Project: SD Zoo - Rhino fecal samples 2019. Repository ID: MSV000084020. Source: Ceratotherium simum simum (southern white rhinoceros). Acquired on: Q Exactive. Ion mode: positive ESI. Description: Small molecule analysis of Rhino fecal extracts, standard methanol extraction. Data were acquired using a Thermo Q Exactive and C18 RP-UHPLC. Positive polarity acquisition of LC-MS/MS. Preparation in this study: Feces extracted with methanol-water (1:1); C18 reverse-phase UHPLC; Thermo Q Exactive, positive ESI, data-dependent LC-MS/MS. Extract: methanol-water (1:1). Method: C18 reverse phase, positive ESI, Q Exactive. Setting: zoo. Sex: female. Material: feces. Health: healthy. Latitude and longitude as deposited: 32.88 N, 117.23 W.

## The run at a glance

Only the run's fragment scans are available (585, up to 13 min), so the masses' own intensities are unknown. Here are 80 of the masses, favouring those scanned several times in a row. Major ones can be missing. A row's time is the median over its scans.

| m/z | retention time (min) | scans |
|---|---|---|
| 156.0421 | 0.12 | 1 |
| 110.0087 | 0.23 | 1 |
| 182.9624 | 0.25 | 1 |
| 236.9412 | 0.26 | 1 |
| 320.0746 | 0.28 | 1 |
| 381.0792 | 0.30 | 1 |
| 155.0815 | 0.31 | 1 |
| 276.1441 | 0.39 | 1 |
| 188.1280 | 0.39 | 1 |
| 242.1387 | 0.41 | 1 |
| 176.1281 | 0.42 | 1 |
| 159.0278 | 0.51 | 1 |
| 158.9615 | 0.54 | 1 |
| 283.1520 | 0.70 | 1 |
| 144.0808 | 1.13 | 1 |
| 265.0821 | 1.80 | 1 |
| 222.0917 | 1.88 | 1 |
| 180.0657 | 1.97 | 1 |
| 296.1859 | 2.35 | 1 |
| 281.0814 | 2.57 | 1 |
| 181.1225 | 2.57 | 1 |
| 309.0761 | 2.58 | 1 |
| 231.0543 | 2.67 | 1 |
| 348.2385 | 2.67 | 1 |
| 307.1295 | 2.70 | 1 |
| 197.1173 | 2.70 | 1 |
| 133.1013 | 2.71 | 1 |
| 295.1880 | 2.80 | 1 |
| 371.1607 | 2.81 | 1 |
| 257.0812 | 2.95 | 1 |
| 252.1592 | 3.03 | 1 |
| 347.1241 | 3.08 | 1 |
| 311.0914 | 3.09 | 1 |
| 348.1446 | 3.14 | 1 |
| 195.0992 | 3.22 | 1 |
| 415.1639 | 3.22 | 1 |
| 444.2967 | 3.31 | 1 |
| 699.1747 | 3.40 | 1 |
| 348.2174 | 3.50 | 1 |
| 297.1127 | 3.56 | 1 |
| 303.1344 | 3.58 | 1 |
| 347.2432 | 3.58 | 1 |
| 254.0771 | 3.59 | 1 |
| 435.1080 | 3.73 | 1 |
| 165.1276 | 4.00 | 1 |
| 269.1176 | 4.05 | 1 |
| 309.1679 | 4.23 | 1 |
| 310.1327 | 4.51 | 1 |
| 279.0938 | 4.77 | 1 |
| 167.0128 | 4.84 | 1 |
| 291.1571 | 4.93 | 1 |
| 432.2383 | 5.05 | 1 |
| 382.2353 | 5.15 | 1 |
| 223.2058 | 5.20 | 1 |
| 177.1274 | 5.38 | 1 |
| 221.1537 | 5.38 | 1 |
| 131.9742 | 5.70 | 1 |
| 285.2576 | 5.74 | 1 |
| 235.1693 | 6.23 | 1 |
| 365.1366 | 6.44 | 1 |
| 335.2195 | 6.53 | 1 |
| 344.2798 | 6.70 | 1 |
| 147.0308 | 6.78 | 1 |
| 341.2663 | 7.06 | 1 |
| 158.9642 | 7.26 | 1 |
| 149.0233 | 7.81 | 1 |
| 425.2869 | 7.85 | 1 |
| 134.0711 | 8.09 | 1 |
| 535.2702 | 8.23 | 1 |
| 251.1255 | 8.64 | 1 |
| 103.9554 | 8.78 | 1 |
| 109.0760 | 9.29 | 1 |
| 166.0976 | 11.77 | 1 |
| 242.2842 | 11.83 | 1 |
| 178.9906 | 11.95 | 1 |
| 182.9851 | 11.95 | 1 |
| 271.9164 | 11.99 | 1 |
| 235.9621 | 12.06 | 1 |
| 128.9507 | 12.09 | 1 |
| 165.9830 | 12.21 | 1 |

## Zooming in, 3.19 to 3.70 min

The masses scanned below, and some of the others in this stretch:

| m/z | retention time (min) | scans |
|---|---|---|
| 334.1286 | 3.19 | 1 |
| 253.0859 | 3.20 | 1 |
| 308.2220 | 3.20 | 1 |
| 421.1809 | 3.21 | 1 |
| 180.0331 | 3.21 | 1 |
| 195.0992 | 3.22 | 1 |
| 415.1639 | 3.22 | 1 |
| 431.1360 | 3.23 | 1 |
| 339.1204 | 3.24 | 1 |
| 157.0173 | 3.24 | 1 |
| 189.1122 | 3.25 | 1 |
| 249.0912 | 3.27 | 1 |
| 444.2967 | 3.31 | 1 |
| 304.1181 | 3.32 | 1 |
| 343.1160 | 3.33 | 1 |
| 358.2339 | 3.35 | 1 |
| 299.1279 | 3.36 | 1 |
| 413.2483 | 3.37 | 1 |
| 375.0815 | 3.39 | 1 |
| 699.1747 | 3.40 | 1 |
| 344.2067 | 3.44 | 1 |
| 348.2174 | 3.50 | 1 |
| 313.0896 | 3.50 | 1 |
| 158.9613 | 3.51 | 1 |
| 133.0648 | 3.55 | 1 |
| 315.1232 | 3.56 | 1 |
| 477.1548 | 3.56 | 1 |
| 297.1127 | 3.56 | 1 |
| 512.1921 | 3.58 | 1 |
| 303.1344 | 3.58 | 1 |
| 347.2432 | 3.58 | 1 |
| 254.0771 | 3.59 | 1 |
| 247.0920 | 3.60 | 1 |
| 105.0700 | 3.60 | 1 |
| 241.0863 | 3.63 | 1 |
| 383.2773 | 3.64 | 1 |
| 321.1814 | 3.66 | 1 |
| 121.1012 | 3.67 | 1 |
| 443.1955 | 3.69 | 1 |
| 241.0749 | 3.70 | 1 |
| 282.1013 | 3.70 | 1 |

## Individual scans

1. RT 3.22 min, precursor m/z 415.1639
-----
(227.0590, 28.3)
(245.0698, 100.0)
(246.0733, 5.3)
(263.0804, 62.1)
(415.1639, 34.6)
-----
Unassigned.

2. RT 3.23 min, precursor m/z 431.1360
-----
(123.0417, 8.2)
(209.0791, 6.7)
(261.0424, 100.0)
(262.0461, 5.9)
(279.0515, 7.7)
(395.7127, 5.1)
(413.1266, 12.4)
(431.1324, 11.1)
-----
Mass differences fit H2O to 413.1266. Candidate ion formulas, none certain: C18H24N4NaO5S+ 0.09.

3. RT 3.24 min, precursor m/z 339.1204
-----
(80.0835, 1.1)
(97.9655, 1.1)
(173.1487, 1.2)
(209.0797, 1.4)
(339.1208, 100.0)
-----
Tentative composition C18H20NaO5+.

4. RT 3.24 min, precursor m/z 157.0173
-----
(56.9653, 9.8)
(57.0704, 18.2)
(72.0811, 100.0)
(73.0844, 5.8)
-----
Likely inorganic or metal-containing ion. A better scan would help confirm this. Estimated probability 0.78.

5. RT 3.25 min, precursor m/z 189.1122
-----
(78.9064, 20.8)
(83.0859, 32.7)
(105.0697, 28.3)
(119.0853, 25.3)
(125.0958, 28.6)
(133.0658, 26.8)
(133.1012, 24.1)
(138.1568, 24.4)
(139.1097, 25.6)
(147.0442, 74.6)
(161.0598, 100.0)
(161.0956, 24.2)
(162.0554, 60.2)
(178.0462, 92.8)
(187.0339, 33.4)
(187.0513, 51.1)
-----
The ion is C9H17O4+. A better scan would help confirm this.

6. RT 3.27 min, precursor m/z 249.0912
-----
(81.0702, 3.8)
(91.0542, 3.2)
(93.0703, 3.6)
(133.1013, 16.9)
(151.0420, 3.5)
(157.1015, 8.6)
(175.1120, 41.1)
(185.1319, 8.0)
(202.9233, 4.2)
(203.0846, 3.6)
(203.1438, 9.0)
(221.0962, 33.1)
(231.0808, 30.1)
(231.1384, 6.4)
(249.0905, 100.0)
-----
The ion is C17H13O2+.

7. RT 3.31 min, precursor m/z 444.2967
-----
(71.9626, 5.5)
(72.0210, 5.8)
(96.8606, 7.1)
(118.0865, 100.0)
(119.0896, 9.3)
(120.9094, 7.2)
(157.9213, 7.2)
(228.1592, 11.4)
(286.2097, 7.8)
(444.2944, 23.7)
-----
By mass alone: 118.0865 C5H12NO2+. Candidate ion formulas, none certain: C23H42NO7+ 0.34.

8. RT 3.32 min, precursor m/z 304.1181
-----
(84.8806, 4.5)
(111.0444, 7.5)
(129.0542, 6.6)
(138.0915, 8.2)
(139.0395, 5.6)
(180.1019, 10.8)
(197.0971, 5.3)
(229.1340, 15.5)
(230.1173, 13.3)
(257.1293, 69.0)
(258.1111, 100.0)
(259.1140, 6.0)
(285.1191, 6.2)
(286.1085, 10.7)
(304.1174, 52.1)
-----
Mass differences fit H2O to 286.1085, C2H2O3 to 230.1173. By mass alone: 139.0395 C7H7O3+, 138.0915 C8H12NO+, 111.0444 C6H7O2+.

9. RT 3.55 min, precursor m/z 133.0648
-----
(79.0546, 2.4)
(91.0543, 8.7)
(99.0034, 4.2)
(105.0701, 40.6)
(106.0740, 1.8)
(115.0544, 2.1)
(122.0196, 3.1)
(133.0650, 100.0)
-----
The ion is C9H9O+. Estimated probability 1.00.
Fragment ions: 79.0546 C6H7+ (loss of C3H2O) | 91.0543 C7H7+ (loss of C2H2O) | 105.0701 C8H9+ (loss of CO) | 115.0544 C9H7+ (loss of H2O) | 133.0650 C9H9O+ (precursor)

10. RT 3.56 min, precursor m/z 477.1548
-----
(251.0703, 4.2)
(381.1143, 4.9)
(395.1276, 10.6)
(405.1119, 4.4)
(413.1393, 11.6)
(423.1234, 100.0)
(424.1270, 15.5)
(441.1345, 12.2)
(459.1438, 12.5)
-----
Ion C27H25O8+, likely [M+H]+ of C27H24O8; structure open. Estimated probability 0.90.
Fragment ions: 251.0703 C16H11O3+ | 395.1276 C26H19O4+ | 405.1119 C27H17O4+ | 413.1393 C26H21O5+ (loss of CH2O2 + H2O) | 423.1234 C27H19O5+ (loss of 3 H2O) | 441.1345 C27H21O6+ (loss of 2 H2O) | 459.1438 C27H23O7+ (loss of H2O)

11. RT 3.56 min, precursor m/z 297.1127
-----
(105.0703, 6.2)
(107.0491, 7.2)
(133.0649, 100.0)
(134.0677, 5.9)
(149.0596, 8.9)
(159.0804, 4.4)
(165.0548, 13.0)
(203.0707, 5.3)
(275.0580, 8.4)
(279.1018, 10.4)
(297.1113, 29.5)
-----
The ion is C18H17O4+. Estimated probability 1.00.
Fragment ions: 105.0703 C8H9+ | 107.0491 C7H7O+ | 133.0649 C9H9O+ | 149.0596 C9H9O2+ | 159.0804 C11H11O+ | 165.0548 C9H9O3+ | 203.0707 C12H11O3+ (loss of C6H6O) | 279.1018 C18H15O3+ (loss of H2O) | 297.1113 C18H17O4+ (precursor)

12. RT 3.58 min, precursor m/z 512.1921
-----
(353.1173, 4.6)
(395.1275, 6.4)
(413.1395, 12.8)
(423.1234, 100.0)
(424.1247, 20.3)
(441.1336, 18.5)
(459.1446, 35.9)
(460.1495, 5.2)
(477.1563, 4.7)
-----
Formula only (level 4): ion C27H30NO9+; adduct uncertain.
Fragment ions: 353.1173 C24H17O3+ | 395.1275 C26H19O4+ | 413.1395 C26H21O5+ | 423.1234 C27H19O5+ | 441.1336 C27H21O6+ | 459.1446 C27H23O7+ (loss of 2 H2O + NH3) | 477.1563 C27H25O8+ (loss of H2O + NH3)

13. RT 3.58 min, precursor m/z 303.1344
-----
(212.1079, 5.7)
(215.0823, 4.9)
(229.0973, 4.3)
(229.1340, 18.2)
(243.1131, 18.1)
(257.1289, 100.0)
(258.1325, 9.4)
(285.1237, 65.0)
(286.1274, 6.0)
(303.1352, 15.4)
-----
Ion C16H19N2O4+, likely [M+H]+ of C16H18N2O4; structure open. Estimated probability 0.96.
Structure candidates for C16H18N2O4 [M+H]+, most likely first: C=CC1=C(C)C(=CC2=C(C)C(CCC(=O)O)C(=O)N2)NC1=O (0.38) | C=CC1=C(C)C(=O)NC1=CC1=C(C)C(CCC(=O)O)C(=O)N1 (0.35) | not listed (0.27)
Fragment ions: 212.1079 C14H14NO+ (loss of C2H5NO3) | 215.0823 C12H11N2O2+ (loss of C4H8O2) | 229.0973 C13H13N2O2+ (loss of C3H6O2) | 229.1340 C14H17N2O+ (loss of C2H2O3) | 243.1131 C14H15N2O2+ (loss of C2H4O2) | 257.1289 C15H17N2O2+ (loss of CH2O2) | 285.1237 C16H17N2O3+ (loss of H2O) | 303.1352 C16H19N2O4+ (precursor)

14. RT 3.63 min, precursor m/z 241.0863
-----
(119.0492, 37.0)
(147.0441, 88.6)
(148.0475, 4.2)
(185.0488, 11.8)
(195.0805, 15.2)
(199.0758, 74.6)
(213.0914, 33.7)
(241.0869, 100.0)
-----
Ion C15H13O3+, likely [M+H]+ of C15H12O3; structure open. Estimated probability 0.79.
Structure candidates for C15H12O3 [M+H]+, most likely first: 2,3-bis(4-hydroxyphenyl)prop-2-enal, O=CC(=Cc1ccc(O)cc1)c1ccc(O)cc1 (0.06) | 3,3-bis(4-hydroxyphenyl)prop-2-enal, O=CC=C(c1ccc(O)cc1)c1ccc(O)cc1 (0.03) | 3-(4-hydroxyphenyl)-1H-isochromen-7-ol, Oc1ccc(C2=Cc3ccc(O)cc3CO2)cc1 (0.03) | not listed (0.88)
Fragment ions: 119.0492 C8H7O+ | 147.0441 C9H7O2+ (loss of C6H6O) | 195.0805 C14H11O+ (loss of CH2O2) | 199.0758 C13H11O2+ (loss of C2H2O) | 213.0914 C14H13O2+ (loss of CO) | 241.0869 C15H13O3+ (precursor)

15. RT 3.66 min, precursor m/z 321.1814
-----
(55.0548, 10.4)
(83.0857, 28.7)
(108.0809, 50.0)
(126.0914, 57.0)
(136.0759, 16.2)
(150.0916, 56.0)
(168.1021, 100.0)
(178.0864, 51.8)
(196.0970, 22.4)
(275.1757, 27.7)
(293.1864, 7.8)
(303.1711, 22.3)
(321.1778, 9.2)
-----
Ion C17H25N2O4+, likely [M+H]+ of C17H24N2O4; structure open. Estimated probability 0.92.
Fragment ions: 55.0548 C4H7+ | 83.0857 C6H11+ | 108.0809 C7H10N+ | 126.0914 C7H12NO+ | 136.0759 C8H10NO+ | 150.0916 C9H12NO+ | 168.1021 C9H14NO2+ | 178.0864 C10H12NO2+ | 196.0970 C10H14NO3+ | 275.1757 C16H23N2O2+ (loss of CH2O2) | 293.1864 C16H25N2O3+ (loss of CO) | 303.1711 C17H23N2O3+ (loss of H2O) | 321.1778 C17H25N2O4+ (precursor)

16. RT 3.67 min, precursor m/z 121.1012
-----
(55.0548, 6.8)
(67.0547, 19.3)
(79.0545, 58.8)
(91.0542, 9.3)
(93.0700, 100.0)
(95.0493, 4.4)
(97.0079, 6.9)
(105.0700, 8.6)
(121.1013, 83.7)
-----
The ion is C9H13+. Possibly formed in the source. Estimated probability 1.00.
Fragment ions: 55.0548 C4H7+ (loss of C5H6) | 67.0547 C5H7+ (loss of C4H6) | 79.0545 C6H7+ (loss of C3H6) | 91.0542 C7H7+ (loss of C2H6) | 93.0700 C7H9+ (loss of C2H4) | 105.0700 C8H9+ (loss of CH4) | 121.1013 C9H13+ (precursor)

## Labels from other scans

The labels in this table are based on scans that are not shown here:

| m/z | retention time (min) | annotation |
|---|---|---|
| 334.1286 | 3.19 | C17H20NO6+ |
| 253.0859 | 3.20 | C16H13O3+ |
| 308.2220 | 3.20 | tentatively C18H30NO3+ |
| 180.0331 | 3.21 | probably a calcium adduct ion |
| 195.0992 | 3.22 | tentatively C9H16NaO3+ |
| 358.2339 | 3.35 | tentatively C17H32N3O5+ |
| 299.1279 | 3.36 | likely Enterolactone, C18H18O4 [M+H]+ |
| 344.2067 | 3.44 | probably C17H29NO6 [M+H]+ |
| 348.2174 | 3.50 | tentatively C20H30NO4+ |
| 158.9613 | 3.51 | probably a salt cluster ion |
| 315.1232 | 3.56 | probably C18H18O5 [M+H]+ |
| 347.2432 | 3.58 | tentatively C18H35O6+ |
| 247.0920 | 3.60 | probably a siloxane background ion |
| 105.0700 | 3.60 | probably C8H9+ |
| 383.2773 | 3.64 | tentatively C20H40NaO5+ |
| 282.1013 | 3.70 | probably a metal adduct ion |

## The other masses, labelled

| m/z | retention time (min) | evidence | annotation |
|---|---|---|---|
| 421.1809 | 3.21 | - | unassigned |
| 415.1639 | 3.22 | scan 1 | unassigned |
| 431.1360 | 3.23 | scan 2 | unassigned |
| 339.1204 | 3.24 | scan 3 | tentatively C18H20NaO5+ |
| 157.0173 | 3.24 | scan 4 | probably an inorganic or metal-containing ion |
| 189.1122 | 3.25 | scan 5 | probably C9H17O4+ |
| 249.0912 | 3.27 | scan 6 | probably C17H13O2+ |
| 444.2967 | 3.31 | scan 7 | unassigned |
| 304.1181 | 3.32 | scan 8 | unassigned |
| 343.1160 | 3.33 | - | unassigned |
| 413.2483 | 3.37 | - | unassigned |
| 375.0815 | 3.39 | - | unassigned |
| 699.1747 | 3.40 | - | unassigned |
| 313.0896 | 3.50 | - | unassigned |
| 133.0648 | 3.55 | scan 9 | C9H9O+ |
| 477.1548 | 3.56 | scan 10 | probably C27H24O8 [M+H]+ |
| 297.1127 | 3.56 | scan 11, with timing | probably [M+H-H2O]+ of the molecule that gives 315.1232 (C18H18O5) |
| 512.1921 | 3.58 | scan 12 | C27H30NO9+ |
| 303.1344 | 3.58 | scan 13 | probably C16H18N2O4 [M+H]+ |
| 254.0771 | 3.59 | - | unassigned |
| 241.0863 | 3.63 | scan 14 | probably C15H12O3 [M+H]+ |
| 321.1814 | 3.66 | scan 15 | probably C17H24N2O4 [M+H]+ |
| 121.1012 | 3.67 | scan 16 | C9H13+ |
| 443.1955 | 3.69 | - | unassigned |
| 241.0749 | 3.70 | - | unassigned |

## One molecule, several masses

- At 3.56 min, 2 masses probably come from one molecule, C18H18O5: 315.1232 [M+H]+ and 297.1127 [M+H-H2O]+.